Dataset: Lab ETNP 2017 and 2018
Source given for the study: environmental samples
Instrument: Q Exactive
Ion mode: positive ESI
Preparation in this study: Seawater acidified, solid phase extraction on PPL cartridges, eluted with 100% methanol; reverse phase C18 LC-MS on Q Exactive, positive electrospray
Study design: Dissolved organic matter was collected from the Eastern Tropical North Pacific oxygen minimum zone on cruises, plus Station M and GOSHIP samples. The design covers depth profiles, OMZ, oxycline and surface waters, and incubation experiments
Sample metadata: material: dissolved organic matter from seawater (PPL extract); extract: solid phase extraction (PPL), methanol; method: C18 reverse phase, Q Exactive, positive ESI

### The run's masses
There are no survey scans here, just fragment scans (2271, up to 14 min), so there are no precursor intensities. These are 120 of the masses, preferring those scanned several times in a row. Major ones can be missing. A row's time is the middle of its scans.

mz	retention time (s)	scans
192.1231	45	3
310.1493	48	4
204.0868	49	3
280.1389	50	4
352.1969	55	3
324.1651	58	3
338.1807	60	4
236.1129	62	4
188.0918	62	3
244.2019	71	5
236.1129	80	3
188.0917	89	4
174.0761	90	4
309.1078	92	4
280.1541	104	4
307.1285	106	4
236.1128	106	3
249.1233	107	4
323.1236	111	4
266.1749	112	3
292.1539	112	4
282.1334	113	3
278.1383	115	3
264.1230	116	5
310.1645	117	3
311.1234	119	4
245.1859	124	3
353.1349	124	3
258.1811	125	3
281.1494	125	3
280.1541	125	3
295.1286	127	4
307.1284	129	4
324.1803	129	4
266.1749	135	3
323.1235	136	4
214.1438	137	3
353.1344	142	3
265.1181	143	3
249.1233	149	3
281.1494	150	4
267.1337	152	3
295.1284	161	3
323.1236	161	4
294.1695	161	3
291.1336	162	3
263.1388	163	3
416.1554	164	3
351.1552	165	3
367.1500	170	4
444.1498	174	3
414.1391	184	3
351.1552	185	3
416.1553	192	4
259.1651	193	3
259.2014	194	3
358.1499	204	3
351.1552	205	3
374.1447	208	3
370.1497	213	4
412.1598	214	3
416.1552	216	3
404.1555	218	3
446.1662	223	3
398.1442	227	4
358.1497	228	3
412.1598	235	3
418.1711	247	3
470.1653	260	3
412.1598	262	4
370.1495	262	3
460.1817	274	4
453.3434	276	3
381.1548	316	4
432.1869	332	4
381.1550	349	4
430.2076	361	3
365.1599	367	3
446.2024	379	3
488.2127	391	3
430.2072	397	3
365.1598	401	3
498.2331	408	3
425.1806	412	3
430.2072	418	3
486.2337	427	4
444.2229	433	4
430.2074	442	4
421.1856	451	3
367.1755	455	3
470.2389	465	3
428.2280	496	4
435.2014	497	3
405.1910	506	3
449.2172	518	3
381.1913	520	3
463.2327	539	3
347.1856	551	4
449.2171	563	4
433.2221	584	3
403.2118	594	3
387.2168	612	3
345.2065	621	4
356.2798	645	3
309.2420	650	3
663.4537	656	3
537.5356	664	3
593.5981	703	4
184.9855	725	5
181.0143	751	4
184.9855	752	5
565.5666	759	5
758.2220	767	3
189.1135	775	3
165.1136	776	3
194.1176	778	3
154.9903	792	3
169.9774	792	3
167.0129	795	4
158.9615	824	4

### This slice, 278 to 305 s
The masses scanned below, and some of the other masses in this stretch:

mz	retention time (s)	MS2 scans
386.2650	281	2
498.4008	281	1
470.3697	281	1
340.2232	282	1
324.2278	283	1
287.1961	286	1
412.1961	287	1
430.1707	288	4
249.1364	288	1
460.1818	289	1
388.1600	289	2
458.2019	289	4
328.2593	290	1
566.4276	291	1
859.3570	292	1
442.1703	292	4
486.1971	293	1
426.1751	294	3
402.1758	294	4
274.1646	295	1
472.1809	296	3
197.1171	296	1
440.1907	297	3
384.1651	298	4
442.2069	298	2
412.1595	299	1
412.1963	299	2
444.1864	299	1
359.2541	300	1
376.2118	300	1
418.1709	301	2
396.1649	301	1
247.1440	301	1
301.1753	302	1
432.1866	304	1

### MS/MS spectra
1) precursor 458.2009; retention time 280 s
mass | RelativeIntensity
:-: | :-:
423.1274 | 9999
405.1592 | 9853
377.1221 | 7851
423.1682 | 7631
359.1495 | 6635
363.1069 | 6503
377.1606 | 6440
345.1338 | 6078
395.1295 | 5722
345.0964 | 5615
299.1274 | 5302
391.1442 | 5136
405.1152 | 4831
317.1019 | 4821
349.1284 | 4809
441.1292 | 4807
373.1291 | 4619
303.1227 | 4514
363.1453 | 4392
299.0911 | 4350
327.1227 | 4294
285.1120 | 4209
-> C21H32NO10+; most likely C21H28O10 as [M+NH4]+. No structure assigned.
Fragment ions:
- 299.1274 C18H19O4+
- 327.1227 C19H19O5+
- 345.0964 C18H17O7+
- 345.1338 C19H21O6+
- 349.1284 C18H21O7+
- 359.1495 C20H23O6+
- 363.1069 C18H19O8+
- 363.1453 C19H23O7+
- 373.1291 C20H21O7+
- 377.1221 C19H21O8+
- 377.1606 C20H25O7+

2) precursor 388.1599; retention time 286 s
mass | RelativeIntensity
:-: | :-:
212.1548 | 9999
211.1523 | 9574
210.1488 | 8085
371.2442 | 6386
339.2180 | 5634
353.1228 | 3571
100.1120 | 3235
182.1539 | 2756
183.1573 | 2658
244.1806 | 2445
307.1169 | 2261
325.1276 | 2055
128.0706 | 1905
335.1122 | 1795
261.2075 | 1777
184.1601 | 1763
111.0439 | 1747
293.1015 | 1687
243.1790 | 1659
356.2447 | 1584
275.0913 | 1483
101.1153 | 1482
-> Ion formula C17H26NO9+; adduct and structure open.

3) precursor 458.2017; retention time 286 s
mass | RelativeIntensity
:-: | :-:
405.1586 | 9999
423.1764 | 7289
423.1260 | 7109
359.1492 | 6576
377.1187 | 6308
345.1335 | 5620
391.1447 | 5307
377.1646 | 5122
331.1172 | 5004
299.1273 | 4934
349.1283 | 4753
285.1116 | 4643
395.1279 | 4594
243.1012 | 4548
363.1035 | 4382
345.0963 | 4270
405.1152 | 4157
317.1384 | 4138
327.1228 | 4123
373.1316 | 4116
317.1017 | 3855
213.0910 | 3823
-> Ion formula C21H32NO10+; adduct and structure open. Another ion of the same compound would help confirm this.

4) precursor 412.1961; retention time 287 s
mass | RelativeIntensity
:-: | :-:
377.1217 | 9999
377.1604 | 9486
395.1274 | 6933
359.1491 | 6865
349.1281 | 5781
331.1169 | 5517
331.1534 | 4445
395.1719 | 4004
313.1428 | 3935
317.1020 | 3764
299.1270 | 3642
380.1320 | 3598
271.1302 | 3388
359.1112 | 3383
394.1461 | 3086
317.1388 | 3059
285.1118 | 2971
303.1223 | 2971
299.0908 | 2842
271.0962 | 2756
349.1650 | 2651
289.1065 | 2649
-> Ion formula C20H30NO8+; adduct and structure open.
Fragment ions:
- 285.1118 C17H17O4+
- 299.0908 C17H15O5+
- 299.1270 C18H19O4+
- 303.1223 C17H19O5+
- 313.1428 C19H21O4+
- 317.1020 C17H17O6+
- 317.1388 C18H21O5+
- 331.1169 C18H19O6+
- 331.1534 C19H23O5+
- 349.1281 C18H21O7+
- 349.1650 C19H25O6+
- 359.1491 C20H23O6+
- 377.1604 C20H25O7+
- 395.1719 C20H27O8+

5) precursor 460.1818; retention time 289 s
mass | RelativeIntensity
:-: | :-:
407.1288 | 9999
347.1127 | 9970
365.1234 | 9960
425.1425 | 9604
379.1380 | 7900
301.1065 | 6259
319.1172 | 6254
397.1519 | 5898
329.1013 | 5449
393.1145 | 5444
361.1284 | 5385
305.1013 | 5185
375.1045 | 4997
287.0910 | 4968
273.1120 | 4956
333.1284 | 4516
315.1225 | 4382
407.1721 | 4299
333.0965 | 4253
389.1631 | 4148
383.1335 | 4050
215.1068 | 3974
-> C20H30NO11+; most likely C20H26O11 as [M+NH4]+. No structure assigned.
Fragment ions:
- 215.1068 C14H15O2+
- 301.1065 C17H17O5+
- 315.1225 C18H19O5+
- 319.1172 C17H19O6+
- 329.1013 C18H17O6+
- 333.0965 C17H17O7+
- 347.1127 C18H19O7+
- 361.1284 C19H21O7+
- 365.1234 C18H21O8+
- 379.1380 C19H23O8+
- 383.1335 C18H23O9+
- 425.1425 C20H25O10+

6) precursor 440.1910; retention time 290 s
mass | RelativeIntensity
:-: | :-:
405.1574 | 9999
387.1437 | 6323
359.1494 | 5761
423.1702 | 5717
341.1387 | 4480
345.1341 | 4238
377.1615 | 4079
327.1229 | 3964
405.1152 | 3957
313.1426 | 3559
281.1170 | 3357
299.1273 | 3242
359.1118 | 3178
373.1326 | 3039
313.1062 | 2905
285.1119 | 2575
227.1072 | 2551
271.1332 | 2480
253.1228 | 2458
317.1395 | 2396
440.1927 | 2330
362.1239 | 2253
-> Ion formula C21H30NO9+; adduct and structure open.
Fragment ions:
- 227.1072 C15H15O2+
- 271.1332 C17H19O3+
- 281.1170 C18H17O3+
- 299.1273 C18H19O4+
- 313.1062 C18H17O5+
- 313.1426 C19H21O4+
- 317.1395 C18H21O5+
- 327.1229 C19H19O5+
- 341.1387 C20H21O5+
- 345.1341 C19H21O6+
- 359.1118 C19H19O7+
- 359.1494 C20H23O6+
- 362.1239 C18H20NO7+
- 387.1437 C21H23O7+
- 440.1927 C21H30NO9+ precursor

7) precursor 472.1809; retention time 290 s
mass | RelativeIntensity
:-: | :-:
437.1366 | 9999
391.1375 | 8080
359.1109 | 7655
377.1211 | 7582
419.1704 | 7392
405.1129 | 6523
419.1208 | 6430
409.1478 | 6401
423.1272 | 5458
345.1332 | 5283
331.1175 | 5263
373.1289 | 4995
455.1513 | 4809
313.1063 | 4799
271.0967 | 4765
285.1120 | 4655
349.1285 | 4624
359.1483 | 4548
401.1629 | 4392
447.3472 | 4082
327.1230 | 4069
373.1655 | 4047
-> Ion formula C21H30NO11+; adduct and structure open.
Fragment ions:
- 313.1063 C18H17O5+
- 327.1230 C19H19O5+
- 331.1175 C18H19O6+
- 345.1332 C19H21O6+
- 349.1285 C18H21O7+
- 359.1109 C19H19O7+
- 359.1483 C20H23O6+
- 373.1289 C20H21O7+
- 391.1375 C20H23O8+
- 409.1478 C20H25O9+
- 423.1272 C20H23O10+

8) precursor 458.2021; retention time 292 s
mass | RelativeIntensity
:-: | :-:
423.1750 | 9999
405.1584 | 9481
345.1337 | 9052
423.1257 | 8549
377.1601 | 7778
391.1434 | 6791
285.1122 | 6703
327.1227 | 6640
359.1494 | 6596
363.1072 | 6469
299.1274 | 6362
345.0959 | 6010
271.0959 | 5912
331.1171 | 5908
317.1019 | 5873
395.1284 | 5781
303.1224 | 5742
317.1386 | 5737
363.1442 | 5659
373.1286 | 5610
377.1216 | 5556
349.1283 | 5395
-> C21H32NO10+; most likely C21H28O10 as [M+NH4]+. No structure assigned.
Fragment ions:
- 299.1274 C18H19O4+
- 317.1386 C18H21O5+
- 327.1227 C19H19O5+
- 331.1171 C18H19O6+
- 345.0959 C18H17O7+
- 345.1337 C19H21O6+
- 349.1283 C18H21O7+
- 359.1494 C20H23O6+
- 363.1072 C18H19O8+
- 363.1442 C19H23O7+
- 373.1286 C20H21O7+
- 377.1216 C19H21O8+
- 377.1601 C20H25O7+

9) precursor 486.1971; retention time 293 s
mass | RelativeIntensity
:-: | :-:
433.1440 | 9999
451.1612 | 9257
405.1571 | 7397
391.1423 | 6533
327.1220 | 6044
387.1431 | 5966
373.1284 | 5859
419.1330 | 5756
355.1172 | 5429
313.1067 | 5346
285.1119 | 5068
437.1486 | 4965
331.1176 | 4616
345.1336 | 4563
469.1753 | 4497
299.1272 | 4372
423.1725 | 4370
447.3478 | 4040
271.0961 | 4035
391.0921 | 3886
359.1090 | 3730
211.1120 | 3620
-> Ion formula C22H32NO11+; adduct and structure open.

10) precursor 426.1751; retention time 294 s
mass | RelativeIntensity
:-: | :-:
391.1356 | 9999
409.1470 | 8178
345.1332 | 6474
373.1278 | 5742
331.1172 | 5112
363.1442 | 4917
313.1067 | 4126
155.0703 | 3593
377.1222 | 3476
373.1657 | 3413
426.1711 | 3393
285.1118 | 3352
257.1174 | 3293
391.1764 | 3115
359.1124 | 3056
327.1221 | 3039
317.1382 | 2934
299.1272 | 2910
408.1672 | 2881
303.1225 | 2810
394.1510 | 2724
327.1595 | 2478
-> Ion formula C20H28NO9+; adduct and structure open.
Fragment ions:
- 155.0703 C8H11O3+
- 257.1174 C16H17O3+
- 285.1118 C17H17O4+
- 299.1272 C18H19O4+
- 303.1225 C17H19O5+
- 313.1067 C18H17O5+
- 317.1382 C18H21O5+
- 327.1221 C19H19O5+
- 331.1172 C18H19O6+
- 345.1332 C19H21O6+
- 359.1124 C19H19O7+
- 363.1442 C19H23O7+
- 373.1278 C20H21O7+
- 377.1222 C19H21O8+
- 394.1510 C19H24NO8+
- 408.1672 C20H26NO8+
- 426.1711 C20H28NO9+ precursor

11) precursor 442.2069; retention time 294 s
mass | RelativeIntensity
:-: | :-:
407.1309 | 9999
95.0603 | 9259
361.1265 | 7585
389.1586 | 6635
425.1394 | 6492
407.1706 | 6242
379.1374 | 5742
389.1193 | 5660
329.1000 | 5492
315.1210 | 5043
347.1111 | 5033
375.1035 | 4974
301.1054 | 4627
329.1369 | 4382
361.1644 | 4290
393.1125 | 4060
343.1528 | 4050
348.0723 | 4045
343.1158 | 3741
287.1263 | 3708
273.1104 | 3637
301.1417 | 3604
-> Ion formula C21H32NO9+; adduct and structure open. This scan alone may not settle the call.

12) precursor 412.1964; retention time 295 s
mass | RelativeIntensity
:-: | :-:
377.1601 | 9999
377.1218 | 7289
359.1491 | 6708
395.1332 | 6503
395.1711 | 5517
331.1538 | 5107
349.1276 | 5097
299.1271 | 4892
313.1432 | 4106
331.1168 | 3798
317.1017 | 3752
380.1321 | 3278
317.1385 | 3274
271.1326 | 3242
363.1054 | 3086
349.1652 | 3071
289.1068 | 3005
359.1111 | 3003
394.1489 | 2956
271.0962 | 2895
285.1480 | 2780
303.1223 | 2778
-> Ion formula C20H30NO8+; adduct and structure open.
Fragment ions:
- 271.1326 C17H19O3+
- 285.1480 C18H21O3+
- 299.1271 C18H19O4+
- 303.1223 C17H19O5+
- 313.1432 C19H21O4+
- 317.1017 C17H17O6+
- 317.1385 C18H21O5+
- 331.1168 C18H19O6+
- 331.1538 C19H23O5+
- 349.1276 C18H21O7+
- 349.1652 C19H25O6+
- 359.1491 C20H23O6+
- 377.1601 C20H25O7+
- 395.1711 C20H27O8+

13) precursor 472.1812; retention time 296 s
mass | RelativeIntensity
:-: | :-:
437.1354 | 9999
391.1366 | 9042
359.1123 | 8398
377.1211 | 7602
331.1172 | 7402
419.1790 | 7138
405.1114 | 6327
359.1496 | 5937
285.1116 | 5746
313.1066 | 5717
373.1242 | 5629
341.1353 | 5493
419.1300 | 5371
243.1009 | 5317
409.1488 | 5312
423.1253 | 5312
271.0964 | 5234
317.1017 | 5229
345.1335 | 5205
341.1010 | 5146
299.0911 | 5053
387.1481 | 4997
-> Ion formula C21H30NO11+; adduct and structure open.
Fragment ions:
- 243.1009 C15H15O3+
- 313.1066 C18H17O5+
- 331.1172 C18H19O6+
- 341.1010 C19H17O6+
- 345.1335 C19H21O6+
- 359.1123 C19H19O7+
- 359.1496 C20H23O6+
- 409.1488 C20H25O9+
- 419.1790 C18H29NO10+•

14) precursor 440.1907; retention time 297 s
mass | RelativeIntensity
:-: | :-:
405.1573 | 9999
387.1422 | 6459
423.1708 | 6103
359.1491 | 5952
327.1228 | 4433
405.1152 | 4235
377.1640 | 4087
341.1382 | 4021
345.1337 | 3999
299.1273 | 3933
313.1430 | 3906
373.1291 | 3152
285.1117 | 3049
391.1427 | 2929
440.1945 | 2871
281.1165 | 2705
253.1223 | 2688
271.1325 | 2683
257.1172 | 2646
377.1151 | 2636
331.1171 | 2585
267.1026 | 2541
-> C21H30NO9+; most likely C21H26O9 as [M+NH4]+. No structure assigned.
Fragment ions:
- 257.1172 C16H17O3+
- 271.1325 C17H19O3+
- 281.1165 C18H17O3+
- 299.1273 C18H19O4+
- 313.1430 C19H21O4+
- 327.1228 C19H19O5+
- 331.1171 C18H19O6+
- 341.1382 C20H21O5+
- 345.1337 C19H21O6+
- 359.1491 C20H23O6+
- 373.1291 C20H21O7+
- 387.1422 C21H23O7+
- 440.1945 C21H30NO9+ precursor

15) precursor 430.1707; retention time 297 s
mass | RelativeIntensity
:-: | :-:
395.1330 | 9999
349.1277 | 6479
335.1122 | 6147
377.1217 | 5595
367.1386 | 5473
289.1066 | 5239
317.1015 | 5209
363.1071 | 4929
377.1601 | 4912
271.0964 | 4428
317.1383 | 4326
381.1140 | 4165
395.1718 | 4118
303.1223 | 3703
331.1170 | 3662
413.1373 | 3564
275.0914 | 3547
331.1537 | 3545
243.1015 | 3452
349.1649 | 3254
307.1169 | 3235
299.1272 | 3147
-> C19H28NO10+; most likely C19H24O10 as [M+NH4]+. No structure assigned.
Fragment ions:
- 271.0964 C16H15O4+
- 289.1066 C16H17O5+
- 299.1272 C18H19O4+
- 303.1223 C17H19O5+
- 307.1169 C16H19O6+
- 317.1015 C17H17O6+
- 317.1383 C18H21O5+
- 331.1170 C18H19O6+
- 335.1122 C17H19O7+
- 349.1277 C18H21O7+
- 363.1071 C18H19O8+
- 367.1386 C18H23O8+
- 377.1217 C19H21O8+
- 395.1330 C19H23O9+

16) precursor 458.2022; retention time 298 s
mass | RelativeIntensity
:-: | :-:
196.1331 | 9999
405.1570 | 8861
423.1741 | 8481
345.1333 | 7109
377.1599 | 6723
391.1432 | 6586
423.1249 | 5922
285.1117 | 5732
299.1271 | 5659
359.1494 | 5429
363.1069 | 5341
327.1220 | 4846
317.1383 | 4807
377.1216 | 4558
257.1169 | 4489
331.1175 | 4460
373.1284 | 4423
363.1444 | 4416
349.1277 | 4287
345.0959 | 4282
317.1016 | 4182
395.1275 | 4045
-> Ion formula C21H32NO10+; adduct and structure open.
Fragment ions:
- 196.1331 C11H18NO2+
- 299.1271 C18H19O4+
- 317.1383 C18H21O5+
- 327.1220 C19H19O5+
- 331.1175 C18H19O6+
- 345.0959 C18H17O7+
- 345.1333 C19H21O6+
- 349.1277 C18H21O7+
- 359.1494 C20H23O6+
- 363.1069 C18H19O8+
- 363.1444 C19H23O7+
- 373.1284 C20H21O7+
- 377.1216 C19H21O8+
- 377.1599 C20H25O7+

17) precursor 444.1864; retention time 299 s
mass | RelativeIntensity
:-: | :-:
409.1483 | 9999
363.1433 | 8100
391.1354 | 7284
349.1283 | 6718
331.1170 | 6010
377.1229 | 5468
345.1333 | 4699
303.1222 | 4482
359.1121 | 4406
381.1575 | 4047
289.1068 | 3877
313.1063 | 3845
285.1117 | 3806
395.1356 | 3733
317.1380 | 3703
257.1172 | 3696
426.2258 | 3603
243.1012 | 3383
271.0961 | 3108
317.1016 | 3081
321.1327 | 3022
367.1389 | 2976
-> C20H30NO10+; most likely C20H26O10 as [M+NH4]+. No structure assigned.
Fragment ions:
- 243.1012 C15H15O3+
- 285.1117 C17H17O4+
- 303.1222 C17H19O5+
- 313.1063 C18H17O5+
- 317.1016 C17H17O6+
- 317.1380 C18H21O5+
- 321.1327 C17H21O6+
- 331.1170 C18H19O6+
- 345.1333 C19H21O6+
- 349.1283 C18H21O7+
- 359.1121 C19H19O7+
- 363.1433 C19H23O7+
- 367.1389 C18H23O8+
- 377.1229 C19H21O8+
- 395.1356 C19H23O9+
- 409.1483 C20H25O9+

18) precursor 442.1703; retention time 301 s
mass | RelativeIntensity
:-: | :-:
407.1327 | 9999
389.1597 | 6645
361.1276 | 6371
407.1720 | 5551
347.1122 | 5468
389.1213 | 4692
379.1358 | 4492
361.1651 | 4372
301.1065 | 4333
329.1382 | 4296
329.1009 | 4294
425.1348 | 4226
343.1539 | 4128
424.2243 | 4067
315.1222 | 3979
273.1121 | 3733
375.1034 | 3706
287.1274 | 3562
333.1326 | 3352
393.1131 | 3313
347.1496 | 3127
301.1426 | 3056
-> C20H28NO10+; most likely C20H24O10 as [M+NH4]+. No structure assigned.
Fragment ions:
- 273.1121 C16H17O4+
- 287.1274 C17H19O4+
- 301.1065 C17H17O5+
- 301.1426 C18H21O4+
- 315.1222 C18H19O5+
- 329.1009 C18H17O6+
- 329.1382 C19H21O5+
- 333.1326 C18H21O6+
- 347.1122 C18H19O7+
- 347.1496 C19H23O6+
- 361.1276 C19H21O7+
- 389.1213 C20H21O8+
- 407.1327 C20H23O9+

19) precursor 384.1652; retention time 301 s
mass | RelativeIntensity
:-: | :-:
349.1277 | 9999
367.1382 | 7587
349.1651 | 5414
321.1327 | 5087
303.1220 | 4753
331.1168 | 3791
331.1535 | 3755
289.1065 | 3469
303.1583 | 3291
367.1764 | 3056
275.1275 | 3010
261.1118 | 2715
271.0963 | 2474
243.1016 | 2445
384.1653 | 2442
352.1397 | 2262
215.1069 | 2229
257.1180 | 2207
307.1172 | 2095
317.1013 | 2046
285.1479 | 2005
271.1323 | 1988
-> Ion formula C18H26NO8+; adduct and structure open.
Fragment ions:
- 215.1069 C14H15O2+
- 243.1016 C15H15O3+
- 257.1180 C16H17O3+
- 261.1118 C15H17O4+
- 271.0963 C16H15O4+
- 271.1323 C17H19O3+
- 275.1275 C16H19O4+
- 289.1065 C16H17O5+
- 303.1220 C17H19O5+
- 307.1172 C16H19O6+
- 317.1013 C17H17O6+
- 321.1327 C17H21O6+
- 331.1168 C18H19O6+
- 349.1277 C18H21O7+
- 352.1397 C17H22NO7+
- 367.1382 C18H23O8+
- 384.1653 C18H26NO8+ precursor

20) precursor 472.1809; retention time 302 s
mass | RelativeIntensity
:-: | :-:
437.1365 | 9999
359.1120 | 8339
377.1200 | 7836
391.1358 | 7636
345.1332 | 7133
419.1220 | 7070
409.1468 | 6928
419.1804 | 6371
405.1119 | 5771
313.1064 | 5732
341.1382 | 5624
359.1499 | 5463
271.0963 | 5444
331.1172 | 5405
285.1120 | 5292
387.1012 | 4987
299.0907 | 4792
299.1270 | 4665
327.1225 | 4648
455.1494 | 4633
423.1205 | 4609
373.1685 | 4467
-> Ion formula C21H30NO11+; adduct and structure open.
Fragment ions:
- 299.1270 C18H19O4+
- 313.1064 C18H17O5+
- 327.1225 C19H19O5+
- 331.1172 C18H19O6+
- 341.1382 C20H21O5+
- 345.1332 C19H21O6+
- 359.1120 C19H19O7+
- 359.1499 C20H23O6+
- 419.1804 C18H29NO10+•

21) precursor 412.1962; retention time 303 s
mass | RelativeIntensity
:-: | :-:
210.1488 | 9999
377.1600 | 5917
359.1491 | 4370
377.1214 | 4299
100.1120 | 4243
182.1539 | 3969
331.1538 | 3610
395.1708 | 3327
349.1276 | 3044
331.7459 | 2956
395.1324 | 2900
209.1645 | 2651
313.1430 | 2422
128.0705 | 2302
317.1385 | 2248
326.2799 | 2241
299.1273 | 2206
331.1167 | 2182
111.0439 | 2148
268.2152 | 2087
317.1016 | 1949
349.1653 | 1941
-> Ion formula C20H30NO8+; adduct and structure open.
Fragment ions:
- 111.0439 C6H7O2+
- 182.1539 C11H20NO+
- 210.1488 C12H20NO2+
- 299.1273 C18H19O4+
- 313.1430 C19H21O4+
- 317.1016 C17H17O6+
- 317.1385 C18H21O5+
- 331.1167 C18H19O6+
- 331.1538 C19H23O5+
- 349.1276 C18H21O7+
- 349.1653 C19H25O6+
- 359.1491 C20H23O6+
- 377.1600 C20H25O7+
- 395.1708 C20H27O8+

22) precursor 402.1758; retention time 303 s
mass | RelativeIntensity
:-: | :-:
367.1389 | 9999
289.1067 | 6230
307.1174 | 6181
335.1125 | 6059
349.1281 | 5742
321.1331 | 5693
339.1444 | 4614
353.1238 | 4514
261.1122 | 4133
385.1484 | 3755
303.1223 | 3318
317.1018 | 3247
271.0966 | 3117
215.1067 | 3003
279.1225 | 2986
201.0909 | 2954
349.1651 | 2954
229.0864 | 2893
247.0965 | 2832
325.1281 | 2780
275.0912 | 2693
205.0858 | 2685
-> C18H28NO9+; most likely C18H24O9 as [M+NH4]+. No structure assigned.
Fragment ions:
- 201.0909 C13H13O2+
- 205.0858 C12H13O3+
- 215.1067 C14H15O2+
- 261.1122 C15H17O4+
- 271.0966 C16H15O4+
- 275.0912 C15H15O5+
- 279.1225 C15H19O5+
- 289.1067 C16H17O5+
- 303.1223 C17H19O5+
- 307.1174 C16H19O6+
- 317.1018 C17H17O6+
- 321.1331 C17H21O6+
- 325.1281 C16H21O7+
- 335.1125 C17H19O7+
- 339.1444 C17H23O7+
- 349.1281 C18H21O7+
- 353.1238 C17H21O8+
- 367.1389 C18H23O8+
- 385.1484 C18H25O9+

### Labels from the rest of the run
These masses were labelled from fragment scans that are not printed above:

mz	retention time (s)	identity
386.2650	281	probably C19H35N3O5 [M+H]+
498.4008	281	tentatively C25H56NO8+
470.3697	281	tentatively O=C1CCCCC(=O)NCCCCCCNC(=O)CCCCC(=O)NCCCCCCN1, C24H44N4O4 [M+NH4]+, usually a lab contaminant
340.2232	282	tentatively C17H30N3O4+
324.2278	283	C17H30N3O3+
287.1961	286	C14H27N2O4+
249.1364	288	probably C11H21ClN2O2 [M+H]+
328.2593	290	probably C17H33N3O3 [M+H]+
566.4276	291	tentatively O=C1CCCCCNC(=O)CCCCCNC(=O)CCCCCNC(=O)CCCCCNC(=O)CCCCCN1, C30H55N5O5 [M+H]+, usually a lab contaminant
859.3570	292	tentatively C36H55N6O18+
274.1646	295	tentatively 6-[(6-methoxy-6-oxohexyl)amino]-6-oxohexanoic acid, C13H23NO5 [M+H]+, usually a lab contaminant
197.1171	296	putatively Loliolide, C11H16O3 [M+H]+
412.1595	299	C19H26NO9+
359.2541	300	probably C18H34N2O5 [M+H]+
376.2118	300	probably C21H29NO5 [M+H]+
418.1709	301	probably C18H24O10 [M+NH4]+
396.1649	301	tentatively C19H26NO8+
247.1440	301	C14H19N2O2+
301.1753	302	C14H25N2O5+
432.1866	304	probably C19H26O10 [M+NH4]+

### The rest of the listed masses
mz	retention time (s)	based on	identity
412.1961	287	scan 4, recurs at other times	C20H30NO8+ (perhaps background, or a peak's tail)
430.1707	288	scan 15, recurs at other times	probably C19H24O10 [M+NH4]+ (perhaps background, or a peak's tail)
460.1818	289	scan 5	probably C20H26O11 [M+NH4]+
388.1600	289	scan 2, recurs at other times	probably C17H26NO9+ (perhaps background, or a peak's tail)
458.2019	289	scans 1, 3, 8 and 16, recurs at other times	probably C21H28O10 [M+NH4]+ (perhaps background, or a peak's tail)
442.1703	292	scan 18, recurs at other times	probably C20H24O10 [M+NH4]+ (perhaps background, or a peak's tail)
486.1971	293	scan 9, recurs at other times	probably C22H32NO11+ (perhaps background, or a peak's tail)
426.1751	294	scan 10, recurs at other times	C20H28NO9+ (perhaps background, or a peak's tail)
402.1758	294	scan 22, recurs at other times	probably C18H24O9 [M+NH4]+ (perhaps background, or a peak's tail)
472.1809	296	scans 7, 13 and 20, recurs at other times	C21H30NO11+ (perhaps background, or a peak's tail)
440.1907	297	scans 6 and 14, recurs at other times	probably C21H26O9 [M+NH4]+ (perhaps background, or a peak's tail)
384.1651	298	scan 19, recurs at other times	C18H26NO8+ (perhaps background, or a peak's tail)
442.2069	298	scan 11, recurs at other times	probably C21H32NO9+ (perhaps background, or a peak's tail)
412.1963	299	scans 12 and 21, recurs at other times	C20H30NO8+ (perhaps background, or a peak's tail)
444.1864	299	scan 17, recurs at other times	probably C20H26O10 [M+NH4]+ (perhaps background, or a peak's tail)